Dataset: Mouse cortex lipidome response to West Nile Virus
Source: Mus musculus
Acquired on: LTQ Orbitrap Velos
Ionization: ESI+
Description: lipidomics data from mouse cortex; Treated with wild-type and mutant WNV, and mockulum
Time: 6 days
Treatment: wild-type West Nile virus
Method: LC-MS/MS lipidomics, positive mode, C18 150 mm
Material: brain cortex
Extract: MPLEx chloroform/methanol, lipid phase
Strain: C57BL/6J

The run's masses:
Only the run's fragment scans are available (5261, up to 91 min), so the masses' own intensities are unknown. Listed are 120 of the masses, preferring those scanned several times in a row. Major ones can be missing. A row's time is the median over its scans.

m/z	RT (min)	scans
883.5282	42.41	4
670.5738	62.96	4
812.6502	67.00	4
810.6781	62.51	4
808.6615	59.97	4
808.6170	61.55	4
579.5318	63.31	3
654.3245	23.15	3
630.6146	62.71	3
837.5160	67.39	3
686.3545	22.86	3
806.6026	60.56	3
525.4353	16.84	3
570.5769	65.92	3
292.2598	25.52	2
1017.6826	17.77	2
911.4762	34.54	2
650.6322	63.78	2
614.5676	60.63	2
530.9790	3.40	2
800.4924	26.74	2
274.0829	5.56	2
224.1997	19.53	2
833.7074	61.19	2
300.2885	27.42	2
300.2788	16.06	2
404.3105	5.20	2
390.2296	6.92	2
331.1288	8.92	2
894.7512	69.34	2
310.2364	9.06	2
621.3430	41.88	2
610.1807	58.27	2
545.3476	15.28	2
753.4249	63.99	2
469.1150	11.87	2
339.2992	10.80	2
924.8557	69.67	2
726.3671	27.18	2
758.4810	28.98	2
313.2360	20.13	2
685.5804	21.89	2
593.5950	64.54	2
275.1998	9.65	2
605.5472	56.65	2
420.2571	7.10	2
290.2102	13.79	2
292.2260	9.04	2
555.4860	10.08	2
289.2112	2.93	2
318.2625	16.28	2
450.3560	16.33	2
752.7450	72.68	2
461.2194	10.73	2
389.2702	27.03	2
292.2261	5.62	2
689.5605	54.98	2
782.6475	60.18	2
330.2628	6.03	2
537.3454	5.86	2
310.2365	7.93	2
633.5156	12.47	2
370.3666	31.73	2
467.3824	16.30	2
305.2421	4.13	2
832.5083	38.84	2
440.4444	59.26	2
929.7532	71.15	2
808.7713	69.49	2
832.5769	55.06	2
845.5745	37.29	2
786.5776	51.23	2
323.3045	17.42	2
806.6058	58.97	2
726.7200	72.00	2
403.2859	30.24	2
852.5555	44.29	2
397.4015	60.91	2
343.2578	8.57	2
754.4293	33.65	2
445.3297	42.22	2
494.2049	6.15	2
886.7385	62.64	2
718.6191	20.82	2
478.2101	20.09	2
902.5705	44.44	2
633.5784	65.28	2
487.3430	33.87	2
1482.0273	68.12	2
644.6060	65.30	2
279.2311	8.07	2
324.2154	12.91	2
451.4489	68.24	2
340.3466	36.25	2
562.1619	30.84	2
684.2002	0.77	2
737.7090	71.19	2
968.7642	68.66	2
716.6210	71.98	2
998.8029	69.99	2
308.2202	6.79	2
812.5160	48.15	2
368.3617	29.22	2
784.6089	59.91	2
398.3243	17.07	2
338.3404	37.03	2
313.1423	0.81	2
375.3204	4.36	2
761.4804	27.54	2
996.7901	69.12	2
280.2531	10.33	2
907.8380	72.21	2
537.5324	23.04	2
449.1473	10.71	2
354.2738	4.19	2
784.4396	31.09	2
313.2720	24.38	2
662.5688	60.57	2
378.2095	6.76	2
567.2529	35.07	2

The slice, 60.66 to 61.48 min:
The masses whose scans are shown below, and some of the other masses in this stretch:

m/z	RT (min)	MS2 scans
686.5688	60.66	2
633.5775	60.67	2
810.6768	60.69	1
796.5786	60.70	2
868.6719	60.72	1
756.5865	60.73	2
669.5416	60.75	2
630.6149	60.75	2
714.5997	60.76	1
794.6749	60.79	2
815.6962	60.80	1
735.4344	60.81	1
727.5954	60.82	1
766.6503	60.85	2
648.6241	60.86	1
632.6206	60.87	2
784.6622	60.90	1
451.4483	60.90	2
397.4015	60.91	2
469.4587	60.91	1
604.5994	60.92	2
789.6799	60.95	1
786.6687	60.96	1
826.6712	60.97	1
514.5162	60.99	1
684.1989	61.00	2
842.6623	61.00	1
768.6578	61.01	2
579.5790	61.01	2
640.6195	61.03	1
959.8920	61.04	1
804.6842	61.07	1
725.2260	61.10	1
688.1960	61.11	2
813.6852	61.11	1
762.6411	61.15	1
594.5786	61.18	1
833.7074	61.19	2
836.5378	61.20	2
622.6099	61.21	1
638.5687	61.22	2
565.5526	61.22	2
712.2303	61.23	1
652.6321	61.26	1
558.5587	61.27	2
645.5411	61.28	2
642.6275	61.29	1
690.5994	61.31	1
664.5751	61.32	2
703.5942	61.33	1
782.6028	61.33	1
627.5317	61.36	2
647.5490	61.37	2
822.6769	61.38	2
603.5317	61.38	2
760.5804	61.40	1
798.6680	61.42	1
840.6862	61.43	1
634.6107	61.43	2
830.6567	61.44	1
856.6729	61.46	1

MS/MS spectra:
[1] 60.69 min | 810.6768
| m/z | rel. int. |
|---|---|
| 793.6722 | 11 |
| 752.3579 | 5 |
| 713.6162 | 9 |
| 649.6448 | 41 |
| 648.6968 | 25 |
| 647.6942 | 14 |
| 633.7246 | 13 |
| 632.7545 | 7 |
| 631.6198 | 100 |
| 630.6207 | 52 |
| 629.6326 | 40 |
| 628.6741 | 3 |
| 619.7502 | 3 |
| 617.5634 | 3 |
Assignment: C48H92NO8+; most likely C48H91NO8 as [M+H]+. No structure assigned.

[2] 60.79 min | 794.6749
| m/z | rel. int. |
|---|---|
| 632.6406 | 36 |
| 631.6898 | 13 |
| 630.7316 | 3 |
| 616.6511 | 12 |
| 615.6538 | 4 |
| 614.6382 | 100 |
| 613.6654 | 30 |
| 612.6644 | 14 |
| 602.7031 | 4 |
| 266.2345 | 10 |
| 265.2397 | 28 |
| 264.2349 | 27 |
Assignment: Best ion formula, uncertain: C48H90NO7+. What was isolated is the M+2 isotope of that ion.

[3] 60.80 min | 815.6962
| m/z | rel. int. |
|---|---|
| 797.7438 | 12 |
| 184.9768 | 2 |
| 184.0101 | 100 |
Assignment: Best ion formula, uncertain: C47H96N2O6P+.

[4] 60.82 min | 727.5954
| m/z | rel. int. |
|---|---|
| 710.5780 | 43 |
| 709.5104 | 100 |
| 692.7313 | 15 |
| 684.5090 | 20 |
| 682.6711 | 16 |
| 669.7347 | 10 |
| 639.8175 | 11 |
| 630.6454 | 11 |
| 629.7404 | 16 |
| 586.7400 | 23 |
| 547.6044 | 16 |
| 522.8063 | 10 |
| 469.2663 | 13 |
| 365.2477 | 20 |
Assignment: Best ion formula, uncertain: C45H79N2O5+. This ion alone may not settle the call.

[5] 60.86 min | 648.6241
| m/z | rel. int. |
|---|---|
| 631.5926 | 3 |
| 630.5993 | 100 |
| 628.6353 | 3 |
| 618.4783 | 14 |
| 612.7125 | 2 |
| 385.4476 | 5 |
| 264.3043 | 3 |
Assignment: Best ion formula, uncertain: C42H82NO3+. This scan alone may not settle the call.

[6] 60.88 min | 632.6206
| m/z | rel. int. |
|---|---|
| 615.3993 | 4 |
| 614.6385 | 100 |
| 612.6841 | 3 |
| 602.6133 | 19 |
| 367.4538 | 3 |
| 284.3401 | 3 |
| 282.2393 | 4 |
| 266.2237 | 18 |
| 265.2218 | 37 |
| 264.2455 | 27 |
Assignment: Best ion formula, uncertain: C42H80NO2+. What was isolated is the M+2 isotope of that ion.

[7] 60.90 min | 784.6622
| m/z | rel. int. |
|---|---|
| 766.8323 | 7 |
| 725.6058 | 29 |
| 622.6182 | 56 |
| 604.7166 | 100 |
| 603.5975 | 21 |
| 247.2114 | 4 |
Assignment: Best ion formula, uncertain: C46H90NO8+. Much of the strong signal is not assigned to this ion.

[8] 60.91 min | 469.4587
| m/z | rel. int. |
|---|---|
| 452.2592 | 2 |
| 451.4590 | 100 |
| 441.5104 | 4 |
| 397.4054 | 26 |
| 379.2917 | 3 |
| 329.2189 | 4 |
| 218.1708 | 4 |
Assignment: Best ion formula, uncertain: C30H61O3+. This scan alone may not settle the call. Much of the strong signal is not assigned to this ion.

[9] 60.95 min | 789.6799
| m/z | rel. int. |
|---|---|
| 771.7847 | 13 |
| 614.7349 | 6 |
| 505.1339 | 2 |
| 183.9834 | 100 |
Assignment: Ion formula C45H94N2O6P+; adduct and structure open. This scan alone may not settle the call. Much of the strong signal is not assigned to this ion.

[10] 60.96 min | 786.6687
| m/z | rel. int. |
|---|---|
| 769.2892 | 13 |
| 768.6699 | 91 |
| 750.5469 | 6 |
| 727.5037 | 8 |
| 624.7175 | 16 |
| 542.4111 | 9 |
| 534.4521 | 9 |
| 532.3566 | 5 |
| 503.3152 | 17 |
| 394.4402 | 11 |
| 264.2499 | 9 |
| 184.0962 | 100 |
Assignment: Best ion formula, uncertain: C46H90NO8+. What was isolated is the M+2 isotope of that ion.

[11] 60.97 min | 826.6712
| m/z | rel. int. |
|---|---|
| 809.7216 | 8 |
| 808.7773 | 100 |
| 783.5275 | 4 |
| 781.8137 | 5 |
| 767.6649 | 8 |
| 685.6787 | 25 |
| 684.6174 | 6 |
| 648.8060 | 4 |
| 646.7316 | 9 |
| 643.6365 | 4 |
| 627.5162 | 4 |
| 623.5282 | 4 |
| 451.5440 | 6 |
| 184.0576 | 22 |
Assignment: Best ion formula, uncertain: C48H92NO9+. This scan alone may not settle the call.

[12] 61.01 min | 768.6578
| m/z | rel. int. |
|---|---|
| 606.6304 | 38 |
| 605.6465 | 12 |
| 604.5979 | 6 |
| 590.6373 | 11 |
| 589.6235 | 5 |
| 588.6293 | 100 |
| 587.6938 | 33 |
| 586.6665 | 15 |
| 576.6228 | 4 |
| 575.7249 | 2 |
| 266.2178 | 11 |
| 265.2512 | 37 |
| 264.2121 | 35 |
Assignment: Best ion formula, uncertain: C46H88NO7+. What was isolated is the M+2 isotope of that ion.

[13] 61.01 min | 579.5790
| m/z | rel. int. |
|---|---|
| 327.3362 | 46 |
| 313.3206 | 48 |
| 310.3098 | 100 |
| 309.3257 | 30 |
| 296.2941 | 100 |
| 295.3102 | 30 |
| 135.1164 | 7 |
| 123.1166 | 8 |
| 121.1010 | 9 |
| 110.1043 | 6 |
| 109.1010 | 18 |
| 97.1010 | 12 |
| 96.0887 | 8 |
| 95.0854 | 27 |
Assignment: [M+H]+ of C37H74N2O2; a weak lead is N-[2-(heptadecanoylamino)ethyl]octadecanamide, CCCCCCCCCCCCCCCCCC(=O)NCCNC(=O)CCCCCCCCCCCCCCCC or something close to it. (p = 0.60).
Annotated peaks: m/z 327.3362 C20H43N2O+; m/z 313.3206 C19H41N2O+; m/z 310.3098 C20H40NO+; m/z 309.3257 C20H41N2+; m/z 296.2941 C19H38NO+; m/z 295.3102 C19H39N2+; m/z 135.1164 C10H15+; m/z 123.1166 C9H15+; m/z 121.1010 C9H13+; m/z 109.1010 C8H13+; m/z 97.1010 C7H13+; m/z 95.0854 C7H11+

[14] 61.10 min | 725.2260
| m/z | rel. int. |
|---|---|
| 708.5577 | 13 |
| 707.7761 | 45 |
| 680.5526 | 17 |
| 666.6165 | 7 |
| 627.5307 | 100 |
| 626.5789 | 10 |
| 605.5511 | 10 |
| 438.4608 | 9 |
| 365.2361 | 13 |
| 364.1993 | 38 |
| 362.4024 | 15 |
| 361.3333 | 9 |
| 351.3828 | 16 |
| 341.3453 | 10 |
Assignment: Best ion formula, uncertain: C33H41O18+. This scan alone may not settle the call. Much of the strong signal is not assigned to this ion.

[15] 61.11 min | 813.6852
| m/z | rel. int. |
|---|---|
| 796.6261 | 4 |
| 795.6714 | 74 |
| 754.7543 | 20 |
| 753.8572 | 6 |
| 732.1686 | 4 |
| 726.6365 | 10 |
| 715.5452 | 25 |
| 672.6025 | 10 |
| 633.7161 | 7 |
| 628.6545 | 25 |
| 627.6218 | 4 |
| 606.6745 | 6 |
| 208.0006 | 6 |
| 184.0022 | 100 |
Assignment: Best ion formula, uncertain: C47H94N2O6P+. This scan alone may not settle the call.

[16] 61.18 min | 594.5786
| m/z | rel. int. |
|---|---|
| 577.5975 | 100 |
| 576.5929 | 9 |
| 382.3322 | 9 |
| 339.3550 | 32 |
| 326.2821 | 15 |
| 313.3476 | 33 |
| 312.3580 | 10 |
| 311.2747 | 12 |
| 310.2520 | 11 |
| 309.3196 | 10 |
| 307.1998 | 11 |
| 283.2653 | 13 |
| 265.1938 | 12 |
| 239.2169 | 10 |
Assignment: Best ion formula, uncertain: C38H76NO3+.

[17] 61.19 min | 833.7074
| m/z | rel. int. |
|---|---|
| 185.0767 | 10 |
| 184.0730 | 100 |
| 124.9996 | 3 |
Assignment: C47H98N2O7P+; most likely C47H97N2O7P as [M+H]+. No structure assigned. (p = 0.89).
Annotated peaks: m/z 184.0730 C5H15NO4P+

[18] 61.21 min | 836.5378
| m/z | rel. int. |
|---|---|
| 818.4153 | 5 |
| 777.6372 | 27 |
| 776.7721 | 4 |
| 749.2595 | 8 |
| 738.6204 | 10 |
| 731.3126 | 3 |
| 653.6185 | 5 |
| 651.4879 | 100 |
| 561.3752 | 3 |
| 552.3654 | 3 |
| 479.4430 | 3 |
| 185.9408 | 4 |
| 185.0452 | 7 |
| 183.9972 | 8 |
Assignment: Ion formula C46H79NO10P+; adduct and structure open. (p = 0.97). Class: Glycerophospholipids. This scan alone may not settle the call.
Annotated peaks: m/z 651.4879 C42H68O3P+

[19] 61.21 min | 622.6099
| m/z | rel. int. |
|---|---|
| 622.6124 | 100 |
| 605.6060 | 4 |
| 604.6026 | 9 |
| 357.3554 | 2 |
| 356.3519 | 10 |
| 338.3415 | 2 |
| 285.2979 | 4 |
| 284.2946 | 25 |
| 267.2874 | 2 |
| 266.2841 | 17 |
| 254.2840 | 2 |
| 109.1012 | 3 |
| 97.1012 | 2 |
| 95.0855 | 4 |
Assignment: C40H80NO3+; most likely C40H79NO3 as [M+H]+. No structure assigned. (p = 0.94).
Annotated peaks: m/z 622.6124 C40H80NO3+ precursor; m/z 604.6026 C40H78NO2+ loss of H2O; m/z 356.3519 C22H46NO2+; m/z 338.3415 C22H44NO+; m/z 284.2946 C18H38NO+; m/z 266.2841 C18H36N+; m/z 254.2840 C17H36N+; m/z 109.1012 C8H13+; m/z 97.1012 C7H13+; m/z 95.0855 C7H11+

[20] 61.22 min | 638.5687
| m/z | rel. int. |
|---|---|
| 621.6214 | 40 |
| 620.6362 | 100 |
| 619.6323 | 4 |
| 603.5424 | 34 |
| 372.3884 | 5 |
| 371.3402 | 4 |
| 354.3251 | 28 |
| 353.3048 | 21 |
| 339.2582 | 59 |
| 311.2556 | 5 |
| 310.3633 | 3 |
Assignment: Best ion formula, uncertain: C39H76NO5+. Much of the strong signal is not assigned to this ion.

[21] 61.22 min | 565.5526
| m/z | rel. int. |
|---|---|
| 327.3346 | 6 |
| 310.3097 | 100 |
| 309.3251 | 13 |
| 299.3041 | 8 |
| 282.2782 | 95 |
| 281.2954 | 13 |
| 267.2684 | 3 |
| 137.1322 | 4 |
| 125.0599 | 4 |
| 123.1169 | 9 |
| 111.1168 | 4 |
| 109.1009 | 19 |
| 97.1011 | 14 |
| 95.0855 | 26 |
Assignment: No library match. No confident formula. Fragments with one fitting formula: 123.1169 C9H15+, 109.1009 C8H13+, 97.1011 C7H13+, 95.0855 C7H11+.

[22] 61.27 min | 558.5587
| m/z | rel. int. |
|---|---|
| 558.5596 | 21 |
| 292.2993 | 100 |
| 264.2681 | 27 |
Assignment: C38H72NO+; most likely C38H75NO3 as [M+H-2H2O]+. No structure assigned. (p = 0.79).
Annotated peaks: m/z 558.5596 C38H72NO+ precursor; m/z 292.2993 C20H38N+; m/z 264.2681 C18H34N+

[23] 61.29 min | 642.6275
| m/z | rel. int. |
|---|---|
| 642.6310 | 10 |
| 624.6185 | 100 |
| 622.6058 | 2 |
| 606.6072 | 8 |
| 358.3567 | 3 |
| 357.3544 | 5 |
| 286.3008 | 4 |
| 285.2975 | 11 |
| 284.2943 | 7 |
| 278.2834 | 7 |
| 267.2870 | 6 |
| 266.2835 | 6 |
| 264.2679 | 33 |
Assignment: Ion formula C40H82NO4+; adduct and structure open. What was isolated is the M+2 isotope of that ion.

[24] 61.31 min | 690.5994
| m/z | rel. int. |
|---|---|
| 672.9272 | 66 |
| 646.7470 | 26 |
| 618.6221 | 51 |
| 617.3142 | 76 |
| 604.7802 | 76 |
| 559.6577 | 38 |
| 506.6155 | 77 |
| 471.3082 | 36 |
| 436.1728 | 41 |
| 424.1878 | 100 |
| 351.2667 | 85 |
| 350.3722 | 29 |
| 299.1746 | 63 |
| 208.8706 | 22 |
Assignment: Best ion formula, uncertain: C43H80NO5+. This scan alone may not settle the call.

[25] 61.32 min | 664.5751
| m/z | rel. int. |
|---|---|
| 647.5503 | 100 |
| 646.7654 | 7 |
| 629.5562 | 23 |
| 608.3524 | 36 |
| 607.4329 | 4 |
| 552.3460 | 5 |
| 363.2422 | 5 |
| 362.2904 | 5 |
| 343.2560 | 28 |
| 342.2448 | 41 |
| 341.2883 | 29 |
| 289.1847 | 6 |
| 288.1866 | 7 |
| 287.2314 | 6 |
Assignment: Best ion formula, uncertain: C41H76NO5+. What was isolated is the M+2 isotope of that ion.

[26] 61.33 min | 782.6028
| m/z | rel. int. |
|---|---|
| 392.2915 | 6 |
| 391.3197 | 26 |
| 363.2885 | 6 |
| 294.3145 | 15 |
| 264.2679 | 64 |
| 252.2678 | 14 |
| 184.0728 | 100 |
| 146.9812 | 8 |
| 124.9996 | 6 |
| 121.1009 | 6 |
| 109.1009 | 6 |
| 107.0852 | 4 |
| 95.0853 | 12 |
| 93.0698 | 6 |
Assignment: Best ion formula, uncertain: C45H85NO7P+. (p = 0.77).
Annotated peaks: m/z 392.2915 C20H43NO4P+; m/z 391.3197 C25H43O3+; m/z 363.2885 C23H39O3+; m/z 294.3145 C20H40N+; m/z 264.2679 C18H34N+; m/z 252.2678 C17H34N+; m/z 184.0728 C5H15NO4P+; m/z 124.9996 C2H6O4P+; m/z 121.1009 C9H13+; m/z 109.1009 C8H13+; m/z 107.0852 C8H11+; m/z 95.0853 C7H11+; m/z 93.0698 C7H9+

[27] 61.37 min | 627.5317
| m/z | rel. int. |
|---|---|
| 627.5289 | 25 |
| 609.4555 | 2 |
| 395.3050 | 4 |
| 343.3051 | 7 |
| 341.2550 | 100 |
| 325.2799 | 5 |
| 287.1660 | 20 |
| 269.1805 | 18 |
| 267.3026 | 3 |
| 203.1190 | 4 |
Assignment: Ion formula C41H71O4+; adduct and structure open. This scan alone may not settle the call. Much of the strong signal is not assigned to this ion.

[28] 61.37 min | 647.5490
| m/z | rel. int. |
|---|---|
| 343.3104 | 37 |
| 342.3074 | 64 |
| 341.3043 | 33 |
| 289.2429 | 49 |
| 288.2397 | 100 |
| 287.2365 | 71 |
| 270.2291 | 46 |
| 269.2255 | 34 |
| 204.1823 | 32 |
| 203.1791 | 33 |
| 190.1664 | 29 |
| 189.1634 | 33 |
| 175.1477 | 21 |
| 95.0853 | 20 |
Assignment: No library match. No confident formula. Fragments with one fitting formula: 95.0853 C7H11+.

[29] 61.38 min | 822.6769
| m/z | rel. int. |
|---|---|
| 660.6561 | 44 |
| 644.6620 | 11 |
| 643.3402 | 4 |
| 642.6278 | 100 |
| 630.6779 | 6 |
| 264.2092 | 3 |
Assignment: Ion formula C49H92NO8+; adduct and structure open. This scan alone may not settle the call. (p = 0.97).
Annotated peaks: m/z 660.6561 C48H84+•; m/z 642.6278 C44H82O2+•

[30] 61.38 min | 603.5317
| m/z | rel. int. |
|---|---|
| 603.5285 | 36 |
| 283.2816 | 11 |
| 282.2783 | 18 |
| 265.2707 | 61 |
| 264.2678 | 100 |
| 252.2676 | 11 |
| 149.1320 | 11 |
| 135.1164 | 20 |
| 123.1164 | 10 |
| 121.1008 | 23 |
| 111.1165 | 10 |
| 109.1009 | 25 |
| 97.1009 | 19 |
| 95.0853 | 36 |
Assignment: Ion formula C39H71O4+; adduct and structure open. This scan alone may not settle the call. Much of the strong signal is not assigned to this ion.

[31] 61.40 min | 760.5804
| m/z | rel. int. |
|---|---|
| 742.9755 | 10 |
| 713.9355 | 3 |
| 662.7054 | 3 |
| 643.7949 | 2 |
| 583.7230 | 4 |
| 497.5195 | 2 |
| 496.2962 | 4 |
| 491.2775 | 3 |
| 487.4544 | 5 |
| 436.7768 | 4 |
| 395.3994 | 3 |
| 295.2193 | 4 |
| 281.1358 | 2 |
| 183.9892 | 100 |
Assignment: Ion formula C42H83NO8P+; adduct and structure open. This scan alone may not settle the call.

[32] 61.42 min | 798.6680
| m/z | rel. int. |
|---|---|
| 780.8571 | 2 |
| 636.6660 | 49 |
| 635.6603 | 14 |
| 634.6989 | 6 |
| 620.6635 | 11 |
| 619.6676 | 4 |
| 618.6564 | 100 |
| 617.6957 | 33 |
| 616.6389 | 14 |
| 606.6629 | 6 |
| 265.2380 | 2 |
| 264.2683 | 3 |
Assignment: A weak lead: HexCer 41:2;O2, C47H89NO8, [M+H]+. What was isolated is the M+2 isotope of that ion. (p = 0.61)

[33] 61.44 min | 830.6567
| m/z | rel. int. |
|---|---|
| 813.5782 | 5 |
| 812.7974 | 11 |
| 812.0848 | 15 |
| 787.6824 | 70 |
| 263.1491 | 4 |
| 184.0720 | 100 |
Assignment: PC 39:1, C47H92NO8P, [M+H]+; phosphatidylcholine by its class-specific fragments. Sum composition; the individual chains are not resolved.
Annotated peaks: m/z 184.0720 C5H15NO4P+

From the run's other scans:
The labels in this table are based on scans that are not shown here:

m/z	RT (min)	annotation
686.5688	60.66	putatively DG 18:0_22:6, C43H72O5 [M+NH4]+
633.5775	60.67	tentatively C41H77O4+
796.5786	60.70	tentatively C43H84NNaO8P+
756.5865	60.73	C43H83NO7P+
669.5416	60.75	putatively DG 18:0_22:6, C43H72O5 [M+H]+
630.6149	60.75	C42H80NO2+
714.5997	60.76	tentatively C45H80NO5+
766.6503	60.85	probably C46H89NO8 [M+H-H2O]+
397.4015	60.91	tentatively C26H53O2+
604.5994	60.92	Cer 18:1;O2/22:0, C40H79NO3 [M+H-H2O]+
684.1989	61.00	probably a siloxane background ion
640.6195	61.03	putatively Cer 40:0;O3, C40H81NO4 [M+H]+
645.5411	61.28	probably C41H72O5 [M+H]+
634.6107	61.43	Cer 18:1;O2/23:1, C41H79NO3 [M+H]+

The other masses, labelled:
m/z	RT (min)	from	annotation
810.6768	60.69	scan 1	probably C48H91NO8 [M+H]+
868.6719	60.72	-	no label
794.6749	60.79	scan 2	perhaps an isotope peak of C48H90NO7+
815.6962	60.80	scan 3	tentatively C47H96N2O6P+
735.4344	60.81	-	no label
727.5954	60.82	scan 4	tentatively C45H79N2O5+
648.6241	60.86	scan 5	tentatively C42H82NO3+
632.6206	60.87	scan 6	perhaps an isotope peak of C42H80NO2+
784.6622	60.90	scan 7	tentatively C46H90NO8+ (the spectrum may be mixed)
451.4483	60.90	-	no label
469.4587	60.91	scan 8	tentatively C30H61O3+ (the spectrum may be mixed)
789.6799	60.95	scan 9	probably C45H94N2O6P+ (the spectrum may be mixed)
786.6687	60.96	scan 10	perhaps an isotope peak of C46H90NO8+
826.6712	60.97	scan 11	tentatively C48H92NO9+
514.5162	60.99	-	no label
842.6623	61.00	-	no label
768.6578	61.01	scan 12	perhaps an isotope peak of C46H88NO7+
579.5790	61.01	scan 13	tentatively N-[2-(heptadecanoylamino)ethyl]octadecanamide or an isomer, C37H74N2O2 [M+H]+, usually a lab contaminant
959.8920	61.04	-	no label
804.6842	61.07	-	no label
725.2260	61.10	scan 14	tentatively C33H41O18+ (the spectrum may be mixed)
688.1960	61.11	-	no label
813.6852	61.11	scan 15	tentatively C47H94N2O6P+
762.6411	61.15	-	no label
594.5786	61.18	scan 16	tentatively C38H76NO3+
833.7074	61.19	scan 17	probably C47H97N2O7P [M+H]+
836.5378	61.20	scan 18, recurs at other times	probably C46H79NO10P+ (perhaps background, or a peak's tail)
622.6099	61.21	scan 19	probably C40H79NO3 [M+H]+
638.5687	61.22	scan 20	tentatively C39H76NO5+ (the spectrum may be mixed)
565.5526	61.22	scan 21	no label
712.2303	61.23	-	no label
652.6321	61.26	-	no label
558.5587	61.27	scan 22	probably C38H75NO3 [M+H-2H2O]+
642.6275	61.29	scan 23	perhaps an isotope peak of C40H82NO4+
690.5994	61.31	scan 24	tentatively C43H80NO5+
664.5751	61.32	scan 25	perhaps an isotope peak of C41H76NO5+
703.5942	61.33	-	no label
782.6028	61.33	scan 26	tentatively C45H85NO7P+
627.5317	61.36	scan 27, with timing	probably [M+H-H2O]+ of the molecule that gives 645.5411 (C41H72O5)
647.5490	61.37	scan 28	no label
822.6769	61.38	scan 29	probably C49H92NO8+
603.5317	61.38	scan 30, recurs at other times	probably C39H71O4+ (the spectrum may be mixed) (perhaps background, or a peak's tail)
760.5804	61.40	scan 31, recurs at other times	probably C42H83NO8P+ (perhaps background, or a peak's tail)
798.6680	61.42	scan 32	perhaps an isotope peak of C47H90NO8+
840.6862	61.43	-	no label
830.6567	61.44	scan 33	PC 39:1, C47H92NO8P [M+H]+
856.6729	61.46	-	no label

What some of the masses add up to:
- At 61.28 min, 2 masses probably come from one molecule, C41H72O5: 645.5411 [M+H]+ and 627.5317 [M+H-H2O]+.